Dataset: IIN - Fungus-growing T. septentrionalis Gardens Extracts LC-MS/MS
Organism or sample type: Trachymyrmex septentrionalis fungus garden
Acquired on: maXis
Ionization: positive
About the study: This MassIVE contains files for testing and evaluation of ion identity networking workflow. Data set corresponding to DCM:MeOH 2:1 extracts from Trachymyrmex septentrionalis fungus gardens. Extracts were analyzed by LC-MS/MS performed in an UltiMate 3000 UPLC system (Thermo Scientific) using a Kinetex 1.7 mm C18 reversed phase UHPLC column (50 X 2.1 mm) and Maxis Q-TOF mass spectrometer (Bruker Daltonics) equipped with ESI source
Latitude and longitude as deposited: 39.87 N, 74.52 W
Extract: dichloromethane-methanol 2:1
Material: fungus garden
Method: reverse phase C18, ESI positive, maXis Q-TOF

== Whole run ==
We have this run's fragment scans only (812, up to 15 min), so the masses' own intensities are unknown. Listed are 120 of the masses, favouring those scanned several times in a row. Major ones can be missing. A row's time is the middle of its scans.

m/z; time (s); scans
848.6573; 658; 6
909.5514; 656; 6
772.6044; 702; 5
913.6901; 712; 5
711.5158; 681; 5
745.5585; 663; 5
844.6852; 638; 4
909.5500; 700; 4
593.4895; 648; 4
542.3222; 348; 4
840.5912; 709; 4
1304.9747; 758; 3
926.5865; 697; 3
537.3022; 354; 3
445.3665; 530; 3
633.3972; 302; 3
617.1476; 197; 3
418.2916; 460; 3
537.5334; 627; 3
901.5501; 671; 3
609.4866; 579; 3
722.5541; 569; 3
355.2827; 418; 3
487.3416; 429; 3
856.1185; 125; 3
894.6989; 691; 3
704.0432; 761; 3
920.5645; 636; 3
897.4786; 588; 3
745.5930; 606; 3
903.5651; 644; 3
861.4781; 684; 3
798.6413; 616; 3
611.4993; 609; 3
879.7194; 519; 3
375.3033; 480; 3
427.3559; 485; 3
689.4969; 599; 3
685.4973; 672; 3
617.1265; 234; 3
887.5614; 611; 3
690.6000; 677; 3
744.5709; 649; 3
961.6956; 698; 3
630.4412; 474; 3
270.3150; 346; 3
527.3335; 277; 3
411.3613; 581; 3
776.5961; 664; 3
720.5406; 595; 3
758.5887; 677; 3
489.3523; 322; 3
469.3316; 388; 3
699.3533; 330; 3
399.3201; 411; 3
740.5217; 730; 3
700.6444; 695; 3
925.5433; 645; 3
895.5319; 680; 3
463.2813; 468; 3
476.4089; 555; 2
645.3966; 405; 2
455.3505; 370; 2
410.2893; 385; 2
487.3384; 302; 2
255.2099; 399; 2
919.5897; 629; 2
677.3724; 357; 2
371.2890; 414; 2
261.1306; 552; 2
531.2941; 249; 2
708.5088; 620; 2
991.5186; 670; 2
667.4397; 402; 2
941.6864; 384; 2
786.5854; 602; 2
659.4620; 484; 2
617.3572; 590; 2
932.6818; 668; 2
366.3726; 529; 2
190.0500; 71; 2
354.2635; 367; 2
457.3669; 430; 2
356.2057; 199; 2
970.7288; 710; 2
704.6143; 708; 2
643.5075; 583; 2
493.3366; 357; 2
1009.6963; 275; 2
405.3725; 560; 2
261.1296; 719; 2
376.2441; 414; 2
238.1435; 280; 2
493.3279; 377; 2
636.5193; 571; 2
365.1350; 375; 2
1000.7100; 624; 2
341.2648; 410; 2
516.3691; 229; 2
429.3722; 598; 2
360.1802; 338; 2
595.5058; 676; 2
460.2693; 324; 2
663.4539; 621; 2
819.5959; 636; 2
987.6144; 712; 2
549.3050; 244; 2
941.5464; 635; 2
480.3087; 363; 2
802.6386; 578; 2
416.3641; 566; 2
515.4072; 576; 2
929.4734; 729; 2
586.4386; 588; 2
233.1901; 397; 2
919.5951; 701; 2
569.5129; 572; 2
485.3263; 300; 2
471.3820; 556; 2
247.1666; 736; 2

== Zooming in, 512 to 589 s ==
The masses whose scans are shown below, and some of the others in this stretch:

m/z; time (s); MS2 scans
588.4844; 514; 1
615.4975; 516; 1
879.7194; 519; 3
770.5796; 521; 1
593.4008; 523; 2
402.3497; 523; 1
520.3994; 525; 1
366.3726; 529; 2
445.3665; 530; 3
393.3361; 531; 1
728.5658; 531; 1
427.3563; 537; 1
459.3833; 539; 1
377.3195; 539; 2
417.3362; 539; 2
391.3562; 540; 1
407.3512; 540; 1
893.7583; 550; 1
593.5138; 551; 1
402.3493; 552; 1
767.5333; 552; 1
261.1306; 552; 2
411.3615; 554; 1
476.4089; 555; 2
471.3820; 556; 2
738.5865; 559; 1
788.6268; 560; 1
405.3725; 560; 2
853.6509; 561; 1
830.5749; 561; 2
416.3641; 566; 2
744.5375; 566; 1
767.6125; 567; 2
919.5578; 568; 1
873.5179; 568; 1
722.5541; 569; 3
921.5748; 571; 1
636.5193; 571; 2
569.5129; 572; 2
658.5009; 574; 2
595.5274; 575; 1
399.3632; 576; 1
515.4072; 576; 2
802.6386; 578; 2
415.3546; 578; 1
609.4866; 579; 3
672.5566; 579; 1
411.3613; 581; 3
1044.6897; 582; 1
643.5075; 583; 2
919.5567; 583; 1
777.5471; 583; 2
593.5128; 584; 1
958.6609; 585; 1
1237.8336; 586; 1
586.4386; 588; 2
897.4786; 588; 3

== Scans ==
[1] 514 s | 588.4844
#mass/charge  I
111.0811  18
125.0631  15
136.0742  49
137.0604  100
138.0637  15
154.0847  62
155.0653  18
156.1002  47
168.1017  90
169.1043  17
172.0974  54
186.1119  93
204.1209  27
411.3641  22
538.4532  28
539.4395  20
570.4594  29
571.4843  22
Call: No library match. No formula scored well.

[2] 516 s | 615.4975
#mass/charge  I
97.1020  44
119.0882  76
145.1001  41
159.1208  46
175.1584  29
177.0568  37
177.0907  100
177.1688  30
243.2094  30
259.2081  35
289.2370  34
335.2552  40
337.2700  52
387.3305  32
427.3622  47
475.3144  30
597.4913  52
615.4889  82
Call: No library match. No formula scored well. By mass alone: 97.1020 C7H13+.

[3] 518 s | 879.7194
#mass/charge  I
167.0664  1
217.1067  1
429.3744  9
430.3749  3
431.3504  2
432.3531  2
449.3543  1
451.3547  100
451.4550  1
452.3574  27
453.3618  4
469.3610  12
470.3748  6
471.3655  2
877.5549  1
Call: Ion formula probably C58H96NaO4+. (p = 0.88). Class: Steroids and steroid derivatives.
Peaks:
- m/z 429.3744 C29H49O2+
- m/z 469.3610 C29H50NaO3+

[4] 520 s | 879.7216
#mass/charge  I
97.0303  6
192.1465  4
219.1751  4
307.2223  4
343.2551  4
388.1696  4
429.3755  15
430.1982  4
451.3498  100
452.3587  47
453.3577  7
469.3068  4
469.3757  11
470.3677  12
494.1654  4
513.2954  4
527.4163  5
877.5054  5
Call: Ion formula probably C58H96NaO4+. This scan alone may not settle the call. Some main peaks are unassigned, so the spectrum may be mixed.

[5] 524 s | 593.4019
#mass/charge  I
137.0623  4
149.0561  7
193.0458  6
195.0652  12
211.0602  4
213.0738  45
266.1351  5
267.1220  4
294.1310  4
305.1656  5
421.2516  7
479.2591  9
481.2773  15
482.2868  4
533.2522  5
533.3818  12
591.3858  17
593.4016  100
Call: Tentatively tris(2-ethylhexyl) 2-acetyloxypropane-1,2,3-tricarboxylate, CCCCC(CC)COC(=O)CC(CC(=O)OCC(CC)CCCC)(OC(C)=O)C(=O)OCC(CC)CCCC (C32H58O8, [M+Na]+). (p = 0.54).
Ranked candidates for C32H58O8 [M+Na]+:
- tris(2-ethylhexyl) 2-acetyloxypropane-1,2,3-tricarboxylate, CCCCC(CC)COC(=O)CC(CC(=O)OCC(CC)CCCC)(OC(C)=O)C(=O)OCC(CC)CCCC (54%)
- CC(=O)OC(CC(=O)OCCCCCC(C)C)(CC(=O)OCCCCCC(C)C)C(=O)OCCCCCC(C)C (6%)
- something else (40%)
Peaks:
- m/z 149.0561 C7H10NaO2+
- m/z 193.0458 C8H10NaO4+
- m/z 195.0652 C10H11O4+
- m/z 211.0602 C10H11O5+
- m/z 479.2591 C24H40NaO8+
- m/z 481.2773 C24H42NaO8+
- m/z 533.3818 C30H54NaO6+
- m/z 593.4016 C32H58NaO8+ precursor

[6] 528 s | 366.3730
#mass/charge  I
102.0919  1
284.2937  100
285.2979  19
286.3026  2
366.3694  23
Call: Tentatively N-cyclohexyloctadecanamide, CCCCCCCCCCCCCCCCCC(=O)NC1CCCCC1 or a related isomer (C24H47NO, [M+H]+). (p = 0.66).
Peaks:
- m/z 284.2937 C18H38NO+
- m/z 366.3694 C24H48NO+ precursor

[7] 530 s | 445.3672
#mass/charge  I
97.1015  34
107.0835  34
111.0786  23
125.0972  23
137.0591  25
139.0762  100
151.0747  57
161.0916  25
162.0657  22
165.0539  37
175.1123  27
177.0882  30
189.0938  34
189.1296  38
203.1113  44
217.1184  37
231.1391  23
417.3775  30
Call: Ion formula probably C29H49O3+. Some main peaks are unassigned, so the spectrum may be mixed.

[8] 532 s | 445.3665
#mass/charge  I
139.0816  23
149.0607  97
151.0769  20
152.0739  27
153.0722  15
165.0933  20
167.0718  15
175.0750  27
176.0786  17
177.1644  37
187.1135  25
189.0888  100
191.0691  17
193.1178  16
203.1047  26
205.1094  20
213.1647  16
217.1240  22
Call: Ion formula probably C29H49O3+. This scan alone may not settle the call. Some main peaks are unassigned, so the spectrum may be mixed.

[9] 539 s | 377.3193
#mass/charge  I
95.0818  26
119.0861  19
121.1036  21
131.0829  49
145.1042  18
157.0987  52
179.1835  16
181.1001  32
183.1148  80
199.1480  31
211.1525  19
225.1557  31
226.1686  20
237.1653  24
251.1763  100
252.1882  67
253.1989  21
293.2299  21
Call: C28H41+; most likely C28H44O2 as [M+H-2H2O]+. No structure assigned. Some main peaks are unassigned, so the spectrum may be mixed.

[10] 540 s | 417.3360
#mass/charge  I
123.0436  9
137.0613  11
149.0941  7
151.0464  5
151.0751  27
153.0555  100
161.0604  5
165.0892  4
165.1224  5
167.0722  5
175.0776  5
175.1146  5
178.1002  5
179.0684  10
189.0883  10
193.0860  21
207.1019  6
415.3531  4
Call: The ion is C27H45O3+. (p = 0.95).
Peaks:
- m/z 123.0436 C7H7O2+
- m/z 151.0751 C9H11O2+
- m/z 153.0555 C8H9O3+
- m/z 161.0604 C10H9O2+
- m/z 193.0860 C11H13O3+
- m/z 207.1019 C12H15O3+

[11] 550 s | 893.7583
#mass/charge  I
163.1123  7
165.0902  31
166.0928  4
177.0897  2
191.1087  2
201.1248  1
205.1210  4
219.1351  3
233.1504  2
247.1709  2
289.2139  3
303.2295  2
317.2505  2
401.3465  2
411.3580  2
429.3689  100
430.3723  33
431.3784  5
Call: The ion is C58H101O6+. (p = 0.97).
Peaks:
- m/z 163.1123 C11H15O+
- m/z 165.0902 C10H13O2+
- m/z 429.3689 C29H49O2+

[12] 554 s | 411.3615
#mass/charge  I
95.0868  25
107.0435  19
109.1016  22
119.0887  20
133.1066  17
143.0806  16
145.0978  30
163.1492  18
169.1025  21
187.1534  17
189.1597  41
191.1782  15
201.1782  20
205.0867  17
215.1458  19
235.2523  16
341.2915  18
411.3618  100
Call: Ion formula probably C29H47O+. Some main peaks are unassigned, so the spectrum may be mixed.

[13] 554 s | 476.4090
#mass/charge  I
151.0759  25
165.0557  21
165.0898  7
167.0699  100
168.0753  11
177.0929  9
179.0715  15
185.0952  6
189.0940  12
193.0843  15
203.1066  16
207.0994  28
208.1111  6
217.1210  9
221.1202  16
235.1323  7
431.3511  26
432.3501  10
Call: Ion formula probably C30H54NO3+. Another ion of the same compound would help confirm this. (p = 0.56).
Peaks:
- m/z 151.0759 C9H11O2+
- m/z 165.0557 C9H9O3+
- m/z 165.0898 C10H13O2+
- m/z 167.0699 C9H11O3+
- m/z 179.0715 C10H11O3+
- m/z 185.0952 C13H13O+
- m/z 193.0843 C11H13O3+
- m/z 203.1066 C13H15O2+
- m/z 217.1210 C14H17O2+
- m/z 235.1323 C14H19O3+
- m/z 431.3511 C28H47O3+
- m/z 432.3501 C27H46NO3+

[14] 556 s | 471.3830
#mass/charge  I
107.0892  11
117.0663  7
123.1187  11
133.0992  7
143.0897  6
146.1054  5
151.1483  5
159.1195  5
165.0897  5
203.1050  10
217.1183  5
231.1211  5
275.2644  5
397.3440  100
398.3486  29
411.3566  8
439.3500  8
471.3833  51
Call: Ion formula probably C31H51O3+. (p = 0.79).
Peaks:
- m/z 151.1483 C11H19+
- m/z 165.0897 C10H13O2+
- m/z 203.1050 C13H15O2+
- m/z 397.3440 C28H45O+
- m/z 471.3833 C31H51O3+ precursor

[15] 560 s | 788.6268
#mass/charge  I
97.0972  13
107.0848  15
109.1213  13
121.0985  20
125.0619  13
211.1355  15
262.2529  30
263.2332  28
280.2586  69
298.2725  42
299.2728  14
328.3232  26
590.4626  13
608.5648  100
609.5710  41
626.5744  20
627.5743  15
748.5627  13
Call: C44H86NO10+; most likely C44H85NO10 as [M+H]+. No structure assigned. (p = 0.80). Class: Fatty Acyls.
Peaks:
- m/z 107.0848 C8H11+
- m/z 262.2529 C18H32N+
- m/z 298.2725 C18H36NO2+
- m/z 299.2728 C22H35+
- m/z 328.3232 C20H42NO2+
- m/z 590.4626 C32H64NO8+
- m/z 608.5648 C38H74NO4+
- m/z 626.5744 C38H76NO5+
- m/z 627.5743 C42H75O3+

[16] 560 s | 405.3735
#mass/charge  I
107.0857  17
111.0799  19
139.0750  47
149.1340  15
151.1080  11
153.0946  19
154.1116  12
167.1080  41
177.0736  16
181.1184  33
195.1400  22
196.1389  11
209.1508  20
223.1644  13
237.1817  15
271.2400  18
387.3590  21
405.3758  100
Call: Ion formula probably C27H49O2+.

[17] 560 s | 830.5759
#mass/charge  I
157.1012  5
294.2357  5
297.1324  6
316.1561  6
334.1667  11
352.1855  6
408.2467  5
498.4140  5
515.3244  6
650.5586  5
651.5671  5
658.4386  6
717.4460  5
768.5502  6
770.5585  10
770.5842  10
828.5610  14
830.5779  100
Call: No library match. No formula scored well. Mass differences fit C2H4O2 to 770.5585. By mass alone: 157.1012 C12H13+.

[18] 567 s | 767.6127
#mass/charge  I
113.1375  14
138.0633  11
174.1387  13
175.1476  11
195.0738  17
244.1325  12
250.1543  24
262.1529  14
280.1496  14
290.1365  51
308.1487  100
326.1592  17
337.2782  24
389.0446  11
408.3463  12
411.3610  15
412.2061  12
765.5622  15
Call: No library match. No formula scored well.

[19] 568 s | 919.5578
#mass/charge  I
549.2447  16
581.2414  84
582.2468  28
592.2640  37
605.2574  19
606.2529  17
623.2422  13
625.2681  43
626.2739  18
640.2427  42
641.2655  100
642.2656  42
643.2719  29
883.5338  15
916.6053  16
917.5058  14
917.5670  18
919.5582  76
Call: Ion formula probably C55H75N4O8+. (p = 0.57). Class: Tetrapyrroles and derivatives.
Peaks:
- m/z 581.2414 C33H33N4O6+
- m/z 606.2529 C37H36NO7+
- m/z 623.2422 C36H35N2O8+
- m/z 625.2681 C35H37N4O7+
- m/z 641.2655 C35H37N4O8+
- m/z 883.5338 C55H71N4O6+
- m/z 919.5582 C55H75N4O8+ precursor

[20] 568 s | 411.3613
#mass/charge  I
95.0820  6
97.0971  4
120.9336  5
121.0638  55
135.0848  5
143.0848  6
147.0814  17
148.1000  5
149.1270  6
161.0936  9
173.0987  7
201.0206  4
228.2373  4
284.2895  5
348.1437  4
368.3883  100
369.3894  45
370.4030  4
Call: Ion formula probably C29H47O+. This scan alone may not settle the call. Some main peaks are unassigned, so the spectrum may be mixed.

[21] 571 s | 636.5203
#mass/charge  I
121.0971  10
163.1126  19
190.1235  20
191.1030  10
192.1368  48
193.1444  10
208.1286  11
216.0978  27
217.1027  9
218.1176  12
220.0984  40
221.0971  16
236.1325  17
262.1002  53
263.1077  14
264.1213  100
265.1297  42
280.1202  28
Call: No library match. No formula scored well. By mass alone: 163.1126 C11H15O+.

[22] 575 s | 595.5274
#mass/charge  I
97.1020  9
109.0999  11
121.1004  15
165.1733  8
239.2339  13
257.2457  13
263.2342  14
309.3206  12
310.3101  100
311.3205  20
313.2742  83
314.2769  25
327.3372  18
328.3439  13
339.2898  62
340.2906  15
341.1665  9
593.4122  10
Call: The ion is C37H71O5+. Some main peaks are unassigned, so the spectrum may be mixed.

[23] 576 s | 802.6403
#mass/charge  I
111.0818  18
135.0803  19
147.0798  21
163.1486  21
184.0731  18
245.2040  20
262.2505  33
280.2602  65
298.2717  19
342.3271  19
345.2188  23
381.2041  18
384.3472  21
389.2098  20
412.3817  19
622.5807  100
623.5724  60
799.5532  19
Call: Tentatively the lipid HexCer 39:1;O4 (C45H87NO10, [M+H]+). (p = 0.57).
Peaks:
- m/z 135.0803 C9H11O+
- m/z 147.0798 C10H11O+
- m/z 163.1486 C12H19+
- m/z 262.2505 C18H32N+
- m/z 298.2717 C18H36NO2+
- m/z 345.2188 C25H29O+
- m/z 381.2041 C24H29O4+
- m/z 384.3472 C23H46NO3+
- m/z 412.3817 C25H50NO3+
- m/z 622.5807 C39H76NO4+
- m/z 623.5724 C43H75O2+

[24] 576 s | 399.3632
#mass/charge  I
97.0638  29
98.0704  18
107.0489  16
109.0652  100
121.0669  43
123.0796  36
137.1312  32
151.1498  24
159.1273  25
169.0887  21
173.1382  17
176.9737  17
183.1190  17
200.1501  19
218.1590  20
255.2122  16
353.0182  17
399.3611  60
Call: Ion formula probably C28H47O+. This scan alone may not settle the call. Some main peaks are unassigned, so the spectrum may be mixed.

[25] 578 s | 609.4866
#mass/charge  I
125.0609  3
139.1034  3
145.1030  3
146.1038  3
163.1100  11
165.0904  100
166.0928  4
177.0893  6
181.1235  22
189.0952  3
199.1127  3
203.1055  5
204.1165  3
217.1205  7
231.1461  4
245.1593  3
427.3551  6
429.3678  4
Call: The ion is C40H65O4+. This scan alone may not settle the call. (p = 0.90).
Peaks:
- m/z 165.0904 C10H13O2+
- m/z 181.1235 C11H17O2+
- m/z 203.1055 C13H15O2+
- m/z 217.1205 C14H17O2+
- m/z 427.3551 C29H47O2+

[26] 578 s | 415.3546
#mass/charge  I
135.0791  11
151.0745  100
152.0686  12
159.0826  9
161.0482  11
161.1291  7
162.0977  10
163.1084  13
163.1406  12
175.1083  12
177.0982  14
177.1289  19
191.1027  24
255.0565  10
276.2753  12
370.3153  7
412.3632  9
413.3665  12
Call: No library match. Formula candidates: C23H47N2O4+, score 0.10.

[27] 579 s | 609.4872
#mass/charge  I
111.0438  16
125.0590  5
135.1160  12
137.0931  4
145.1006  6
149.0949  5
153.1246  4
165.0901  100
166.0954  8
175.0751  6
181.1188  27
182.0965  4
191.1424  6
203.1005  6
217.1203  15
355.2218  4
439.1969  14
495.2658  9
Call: Ion formula probably C40H65O4+. (p = 0.69).
Peaks:
- m/z 111.0438 C6H7O2+
- m/z 125.0590 C7H9O2+
- m/z 135.1160 C10H15+
- m/z 145.1006 C11H13+
- m/z 149.0949 C10H13O+
- m/z 165.0901 C10H13O2+
- m/z 175.0751 C11H11O2+
- m/z 191.1424 C13H19O+
- m/z 217.1203 C14H17O2+

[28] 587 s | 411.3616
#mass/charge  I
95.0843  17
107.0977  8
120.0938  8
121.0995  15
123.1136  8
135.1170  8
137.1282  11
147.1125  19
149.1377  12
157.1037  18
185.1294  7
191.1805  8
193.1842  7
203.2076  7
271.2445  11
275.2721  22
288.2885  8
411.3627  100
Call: Ion formula probably C29H47O+.

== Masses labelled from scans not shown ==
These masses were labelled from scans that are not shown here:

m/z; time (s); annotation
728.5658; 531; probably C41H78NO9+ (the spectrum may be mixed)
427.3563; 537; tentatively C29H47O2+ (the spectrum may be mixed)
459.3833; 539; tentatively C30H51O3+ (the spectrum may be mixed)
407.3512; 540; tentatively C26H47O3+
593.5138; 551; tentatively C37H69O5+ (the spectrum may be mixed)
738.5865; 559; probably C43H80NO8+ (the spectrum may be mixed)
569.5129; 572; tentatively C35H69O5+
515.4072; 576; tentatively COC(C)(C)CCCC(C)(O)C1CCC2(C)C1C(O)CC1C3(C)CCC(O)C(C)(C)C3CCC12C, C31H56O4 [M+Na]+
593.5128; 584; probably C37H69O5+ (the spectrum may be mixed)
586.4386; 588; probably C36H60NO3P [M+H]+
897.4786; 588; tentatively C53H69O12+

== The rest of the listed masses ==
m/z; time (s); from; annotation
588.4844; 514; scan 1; no label
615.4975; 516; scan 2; no label
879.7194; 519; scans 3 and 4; tentatively C58H96NaO4+
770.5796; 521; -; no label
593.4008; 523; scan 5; tentatively tris(2-ethylhexyl) 2-acetyloxypropane-1,2,3-tricarboxylate, C32H58O8 [M+Na]+, usually a lab contaminant
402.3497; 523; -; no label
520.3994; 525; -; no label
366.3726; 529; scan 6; tentatively N-cyclohexyloctadecanamide or an isomer, C24H47NO [M+H]+, usually a lab contaminant
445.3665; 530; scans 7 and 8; tentatively C29H49O3+ (the spectrum may be mixed)
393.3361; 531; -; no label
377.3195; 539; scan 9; probably C28H44O2 [M+H-2H2O]+ (the spectrum may be mixed)
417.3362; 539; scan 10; C27H45O3+
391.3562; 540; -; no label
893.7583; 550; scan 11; C58H101O6+
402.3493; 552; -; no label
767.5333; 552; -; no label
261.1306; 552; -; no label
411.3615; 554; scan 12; tentatively C29H47O+ (the spectrum may be mixed)
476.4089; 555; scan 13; tentatively C30H54NO3+
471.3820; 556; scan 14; tentatively C31H51O3+
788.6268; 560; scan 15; probably C44H85NO10 [M+H]+
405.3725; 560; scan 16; tentatively C27H49O2+
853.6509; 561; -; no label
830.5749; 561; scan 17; no label
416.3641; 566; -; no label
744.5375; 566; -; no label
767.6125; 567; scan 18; no label
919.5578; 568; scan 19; tentatively C55H75N4O8+
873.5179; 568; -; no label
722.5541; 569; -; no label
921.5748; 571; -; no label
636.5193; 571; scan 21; no label
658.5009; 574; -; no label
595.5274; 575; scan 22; probably C37H71O5+ (the spectrum may be mixed)
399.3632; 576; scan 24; tentatively C28H47O+ (the spectrum may be mixed)
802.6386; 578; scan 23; tentatively HexCer 39:1;O4, C45H87NO10 [M+H]+
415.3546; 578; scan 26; no label
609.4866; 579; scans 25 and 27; probably C40H65O4+
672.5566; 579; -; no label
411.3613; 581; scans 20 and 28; tentatively C29H47O+ (the spectrum may be mixed)
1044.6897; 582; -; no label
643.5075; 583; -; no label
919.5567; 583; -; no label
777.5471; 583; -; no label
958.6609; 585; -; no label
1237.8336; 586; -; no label